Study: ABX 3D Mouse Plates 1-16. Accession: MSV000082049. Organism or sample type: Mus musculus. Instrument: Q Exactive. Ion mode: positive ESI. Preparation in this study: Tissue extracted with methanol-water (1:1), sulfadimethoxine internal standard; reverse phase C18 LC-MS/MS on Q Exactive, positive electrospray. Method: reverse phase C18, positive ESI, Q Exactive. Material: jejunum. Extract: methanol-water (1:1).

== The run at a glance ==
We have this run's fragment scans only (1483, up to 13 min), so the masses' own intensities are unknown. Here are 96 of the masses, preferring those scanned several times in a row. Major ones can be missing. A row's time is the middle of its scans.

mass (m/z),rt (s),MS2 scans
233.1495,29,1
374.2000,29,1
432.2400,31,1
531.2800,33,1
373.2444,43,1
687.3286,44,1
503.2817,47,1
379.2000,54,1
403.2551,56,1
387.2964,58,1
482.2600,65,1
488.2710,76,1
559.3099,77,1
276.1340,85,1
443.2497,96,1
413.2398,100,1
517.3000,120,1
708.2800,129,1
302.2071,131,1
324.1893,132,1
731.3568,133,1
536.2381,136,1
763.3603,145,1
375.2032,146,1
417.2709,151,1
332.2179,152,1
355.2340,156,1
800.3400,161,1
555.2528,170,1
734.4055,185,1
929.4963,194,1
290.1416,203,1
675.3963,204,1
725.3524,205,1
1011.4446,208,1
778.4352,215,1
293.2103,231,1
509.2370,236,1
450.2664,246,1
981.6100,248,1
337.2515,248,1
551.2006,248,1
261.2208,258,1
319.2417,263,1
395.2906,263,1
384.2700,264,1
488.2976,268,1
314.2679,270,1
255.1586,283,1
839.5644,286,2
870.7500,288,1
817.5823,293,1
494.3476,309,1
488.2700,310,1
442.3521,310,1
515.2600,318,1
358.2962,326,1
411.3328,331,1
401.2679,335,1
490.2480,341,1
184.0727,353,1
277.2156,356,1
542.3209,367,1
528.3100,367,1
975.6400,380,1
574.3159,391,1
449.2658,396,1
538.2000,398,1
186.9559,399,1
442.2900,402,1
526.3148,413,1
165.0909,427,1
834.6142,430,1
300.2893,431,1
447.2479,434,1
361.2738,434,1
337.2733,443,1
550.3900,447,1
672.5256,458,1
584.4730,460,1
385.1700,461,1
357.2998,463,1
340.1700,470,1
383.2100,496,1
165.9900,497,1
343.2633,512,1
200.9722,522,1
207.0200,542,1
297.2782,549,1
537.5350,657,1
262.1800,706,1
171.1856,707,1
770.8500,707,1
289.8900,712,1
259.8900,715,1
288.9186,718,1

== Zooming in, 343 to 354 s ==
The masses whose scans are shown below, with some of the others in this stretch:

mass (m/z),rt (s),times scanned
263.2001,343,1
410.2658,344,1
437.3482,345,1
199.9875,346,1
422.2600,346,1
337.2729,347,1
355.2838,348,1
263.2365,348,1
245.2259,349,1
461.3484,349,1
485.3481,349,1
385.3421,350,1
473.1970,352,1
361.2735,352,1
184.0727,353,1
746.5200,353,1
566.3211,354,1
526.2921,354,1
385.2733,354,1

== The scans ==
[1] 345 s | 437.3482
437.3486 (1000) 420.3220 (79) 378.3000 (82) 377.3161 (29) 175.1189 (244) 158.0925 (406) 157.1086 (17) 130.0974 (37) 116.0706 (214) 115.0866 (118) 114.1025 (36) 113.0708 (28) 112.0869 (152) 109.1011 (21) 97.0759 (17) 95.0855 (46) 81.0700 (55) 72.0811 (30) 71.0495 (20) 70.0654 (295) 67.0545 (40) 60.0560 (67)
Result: Ion C24H45N4O3+, likely [M+H]+ of C24H44N4O3; structure open. Estimated probability 0.99. Likely class: Carboxylic acids and derivatives.
Peaks: 437.3486 C24H45N4O3+ (precursor); 420.3220 C24H42N3O3+ loss of NH3; 378.3000 C23H40NO3+ loss of CH5N3; 377.3161 C23H41N2O2+ loss of CH4N2O; 175.1189 C6H15N4O2+; 158.0925 C6H12N3O2+; 157.1086 C6H13N4O+; 130.0974 C5H12N3O+; 116.0706 C5H10NO2+; 115.0866 C5H11N2O+; 114.1025 C5H12N3+; 113.0708 C5H9N2O+; 112.0869 C5H10N3+; 109.1011 C8H13+; 97.0759 C5H9N2+; 95.0855 C7H11+; 81.0700 C6H9+; 72.0811 C4H10N+; 71.0495 C4H7O+; 70.0654 C4H8N+; 67.0545 C5H7+

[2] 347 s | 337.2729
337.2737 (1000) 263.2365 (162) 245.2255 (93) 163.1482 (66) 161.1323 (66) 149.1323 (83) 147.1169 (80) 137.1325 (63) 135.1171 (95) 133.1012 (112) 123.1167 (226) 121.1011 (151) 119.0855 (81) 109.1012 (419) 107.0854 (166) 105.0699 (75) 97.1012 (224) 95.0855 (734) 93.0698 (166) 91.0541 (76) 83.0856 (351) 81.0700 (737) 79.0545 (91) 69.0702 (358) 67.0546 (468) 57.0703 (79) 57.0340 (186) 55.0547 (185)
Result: Ion formula C21H37O3+; adduct and structure open. Possibly formed in the source. Estimated probability 1.00.
Peaks: 337.2737 C21H37O3+ (precursor); 263.2365 C18H31O+ loss of C3H6O2; 245.2255 C18H29+ loss of C3H8O3; 163.1482 C12H19+; 161.1323 C12H17+; 149.1323 C11H17+; 147.1169 C11H15+; 137.1325 C10H17+; 135.1171 C10H15+; 133.1012 C10H13+; 123.1167 C9H15+; 121.1011 C9H13+; 119.0855 C9H11+; 109.1012 C8H13+; 107.0854 C8H11+; 105.0699 C8H9+; 97.1012 C7H13+; 95.0855 C7H11+; 93.0698 C7H9+; 91.0541 C7H7+; 83.0856 C6H11+; 81.0700 C6H9+; 79.0545 C6H7+; 69.0702 C5H9+; 67.0546 C5H7+; 57.0703 C4H9+; 57.0340 C3H5O+; 55.0547 C4H7+

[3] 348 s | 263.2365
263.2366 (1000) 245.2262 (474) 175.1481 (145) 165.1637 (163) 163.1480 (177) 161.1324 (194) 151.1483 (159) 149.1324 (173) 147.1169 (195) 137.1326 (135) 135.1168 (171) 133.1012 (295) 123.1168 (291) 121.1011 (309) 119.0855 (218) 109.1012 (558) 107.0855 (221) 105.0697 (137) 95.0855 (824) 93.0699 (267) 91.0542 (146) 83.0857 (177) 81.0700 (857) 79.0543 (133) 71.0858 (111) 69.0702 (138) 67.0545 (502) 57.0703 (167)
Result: Ion formula C18H31O+; adduct and structure open. Estimated probability 1.00.
Peaks: 263.2366 C18H31O+ (precursor); 245.2262 C18H29+ loss of H2O; 175.1481 C13H19+ loss of C5H12O; 165.1637 C12H21+ loss of C6H10O; 163.1480 C12H19+; 161.1324 C12H17+; 151.1483 C11H19+; 149.1324 C11H17+; 147.1169 C11H15+; 137.1326 C10H17+; 135.1168 C10H15+; 133.1012 C10H13+; 123.1168 C9H15+; 121.1011 C9H13+; 119.0855 C9H11+; 109.1012 C8H13+; 107.0855 C8H11+; 105.0697 C8H9+; 95.0855 C7H11+; 93.0699 C7H9+; 91.0542 C7H7+; 83.0857 C6H11+; 81.0700 C6H9+; 79.0543 C6H7+; 71.0858 C5H11+; 69.0702 C5H9+; 67.0545 C5H7+; 57.0703 C4H9+

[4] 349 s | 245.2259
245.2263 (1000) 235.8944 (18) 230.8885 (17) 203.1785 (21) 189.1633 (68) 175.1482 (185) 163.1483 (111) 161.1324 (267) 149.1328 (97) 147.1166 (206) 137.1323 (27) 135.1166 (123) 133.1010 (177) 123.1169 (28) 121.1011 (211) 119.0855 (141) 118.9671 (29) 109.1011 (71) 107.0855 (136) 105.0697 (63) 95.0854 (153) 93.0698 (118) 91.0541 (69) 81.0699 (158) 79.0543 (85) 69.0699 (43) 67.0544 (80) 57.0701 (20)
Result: Ion formula C18H29+; adduct and structure open. Estimated probability 1.00.
Peaks: 245.2263 C18H29+ (precursor); 203.1785 C15H23+ loss of C3H6; 189.1633 C14H21+ loss of C4H8; 175.1482 C13H19+ loss of C5H10; 163.1483 C12H19+ loss of C6H10; 161.1324 C12H17+ loss of C6H12; 149.1328 C11H17+ loss of C7H12; 147.1166 C11H15+ loss of C7H14; 137.1323 C10H17+; 135.1166 C10H15+; 133.1010 C10H13+; 123.1169 C9H15+; 121.1011 C9H13+; 119.0855 C9H11+; 109.1011 C8H13+; 107.0855 C8H11+; 105.0697 C8H9+; 95.0854 C7H11+; 93.0698 C7H9+; 91.0541 C7H7+; 81.0699 C6H9+; 79.0543 C6H7+; 69.0699 C5H9+; 67.0544 C5H7+; 57.0701 C4H9+

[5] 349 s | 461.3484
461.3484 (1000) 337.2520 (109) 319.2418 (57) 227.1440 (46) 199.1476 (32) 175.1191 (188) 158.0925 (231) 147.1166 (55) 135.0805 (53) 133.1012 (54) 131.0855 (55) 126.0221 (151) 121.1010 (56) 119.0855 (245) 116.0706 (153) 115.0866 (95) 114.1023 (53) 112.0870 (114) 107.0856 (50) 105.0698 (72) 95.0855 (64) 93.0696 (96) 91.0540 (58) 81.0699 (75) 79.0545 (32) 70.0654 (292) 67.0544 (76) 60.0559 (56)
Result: Level 3: C26H44N4O3 | [M+H]+ | FA 20:4 amide of arginine or isomer.
Peaks: 461.3484 C26H45N4O3+ (precursor); 175.1191 C6H15N4O2+; 158.0925 C6H12N3O2+; 147.1166 C11H15+; 133.1012 C10H13+; 131.0855 C10H11+; 121.1010 C9H13+; 119.0855 C9H11+; 116.0706 C5H10NO2+; 115.0866 C5H11N2O+; 114.1023 C5H12N3+; 112.0870 C5H10N3+; 107.0856 C8H11+; 105.0698 C8H9+; 95.0855 C7H11+; 93.0696 C7H9+; 91.0540 C7H7+; 81.0699 C6H9+; 79.0545 C6H7+; 70.0654 C4H8N+; 67.0544 C5H7+

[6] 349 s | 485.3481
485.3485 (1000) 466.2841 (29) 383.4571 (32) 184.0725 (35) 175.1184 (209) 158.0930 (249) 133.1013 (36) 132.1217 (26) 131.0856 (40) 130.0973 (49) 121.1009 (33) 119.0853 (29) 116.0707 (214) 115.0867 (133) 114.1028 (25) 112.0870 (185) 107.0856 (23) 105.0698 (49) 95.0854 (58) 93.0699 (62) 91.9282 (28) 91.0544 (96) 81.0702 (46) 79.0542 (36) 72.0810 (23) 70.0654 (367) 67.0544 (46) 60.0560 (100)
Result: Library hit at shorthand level: FA 22:6 amide of arginine | C28H44N4O3 | [M+H]+.
Peaks: 485.3485 C28H45N4O3+ (precursor); 175.1184 C6H15N4O2+; 158.0930 C6H12N3O2+; 133.1013 C10H13+; 131.0856 C10H11+; 130.0973 C5H12N3O+; 121.1009 C9H13+; 119.0853 C9H11+; 116.0707 C5H10NO2+; 115.0867 C5H11N2O+; 114.1028 C5H12N3+; 112.0870 C5H10N3+; 107.0856 C8H11+; 105.0698 C8H9+; 95.0854 C7H11+; 93.0699 C7H9+; 91.0544 C7H7+; 81.0702 C6H9+; 79.0542 C6H7+; 72.0810 C4H10N+; 70.0654 C4H8N+; 67.0544 C5H7+

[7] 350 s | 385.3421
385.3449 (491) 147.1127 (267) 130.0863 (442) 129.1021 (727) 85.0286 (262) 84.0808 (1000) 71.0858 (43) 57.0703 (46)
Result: Lys-C16:0, C22H44N2O3, [M+H]+, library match (level 2). SMILES CCCCCCCCCCCCCCCC(=O)NC(CCCCN)C(=O)O The isomer CCCCCCCCCCCCCCCC(=O)NCCCCC(N)C(=O)O fits about as well.
Peaks: 385.3449 C22H45N2O3+ (precursor); 147.1127 C6H15N2O2+; 130.0863 C6H12NO2+; 129.1021 C6H13N2O+; 84.0808 C5H10N+; 71.0858 C5H11+; 57.0703 C4H9+

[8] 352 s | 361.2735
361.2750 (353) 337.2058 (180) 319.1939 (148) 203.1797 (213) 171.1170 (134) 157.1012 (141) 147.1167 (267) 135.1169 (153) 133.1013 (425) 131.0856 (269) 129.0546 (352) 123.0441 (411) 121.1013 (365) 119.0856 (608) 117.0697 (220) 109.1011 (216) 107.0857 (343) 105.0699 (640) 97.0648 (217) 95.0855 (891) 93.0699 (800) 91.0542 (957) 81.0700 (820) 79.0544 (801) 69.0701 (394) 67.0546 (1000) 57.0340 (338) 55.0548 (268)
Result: Ion formula C23H37O3+; adduct and structure open. Estimated probability 1.00.
Peaks: 361.2750 C23H37O3+ (precursor); 203.1797 C15H23+; 171.1170 C13H15+; 157.1012 C12H13+; 147.1167 C11H15+; 135.1169 C10H15+; 133.1013 C10H13+; 131.0856 C10H11+; 129.0546 C6H9O3+; 123.0441 C7H7O2+; 121.1013 C9H13+; 119.0856 C9H11+; 117.0697 C9H9+; 109.1011 C8H13+; 107.0857 C8H11+; 105.0699 C8H9+; 97.0648 C6H9O+; 95.0855 C7H11+; 93.0699 C7H9+; 91.0542 C7H7+; 81.0700 C6H9+; 79.0544 C6H7+; 69.0701 C5H9+; 67.0546 C5H7+; 57.0340 C3H5O+; 55.0548 C4H7+

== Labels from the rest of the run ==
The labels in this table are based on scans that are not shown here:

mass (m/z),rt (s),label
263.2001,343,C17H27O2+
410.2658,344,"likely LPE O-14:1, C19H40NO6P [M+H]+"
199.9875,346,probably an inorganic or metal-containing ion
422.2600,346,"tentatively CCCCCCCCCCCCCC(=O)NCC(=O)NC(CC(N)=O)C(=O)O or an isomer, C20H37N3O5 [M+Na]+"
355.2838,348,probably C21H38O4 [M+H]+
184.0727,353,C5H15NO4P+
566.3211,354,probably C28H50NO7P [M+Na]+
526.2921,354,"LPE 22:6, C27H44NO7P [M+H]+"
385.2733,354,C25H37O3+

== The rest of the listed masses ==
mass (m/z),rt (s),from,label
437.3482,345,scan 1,probably C24H44N4O3 [M+H]+
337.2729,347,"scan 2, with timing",probably [M+H-H2O]+ of the molecule that gives 355.2838 (C21H38O4)
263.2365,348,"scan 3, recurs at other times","C18H31O+ (perhaps background, or a peak's tail)"
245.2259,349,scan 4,C18H29+
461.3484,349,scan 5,"tentatively FA 20:4 amide of arginine or an isomer, C26H44N4O3 [M+H]+"
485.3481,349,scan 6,"putatively FA 22:6 amide of arginine, C28H44N4O3 [M+H]+"
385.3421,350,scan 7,"putatively Lys-C16:0 or an isomer, C22H44N2O3 [M+H]+"
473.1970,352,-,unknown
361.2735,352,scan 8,C23H37O3+
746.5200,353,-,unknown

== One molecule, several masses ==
- At 348 s, 2 masses probably come from one molecule, C21H38O4: 355.2838 [M+H]+ and 337.2729 [M+H-H2O]+.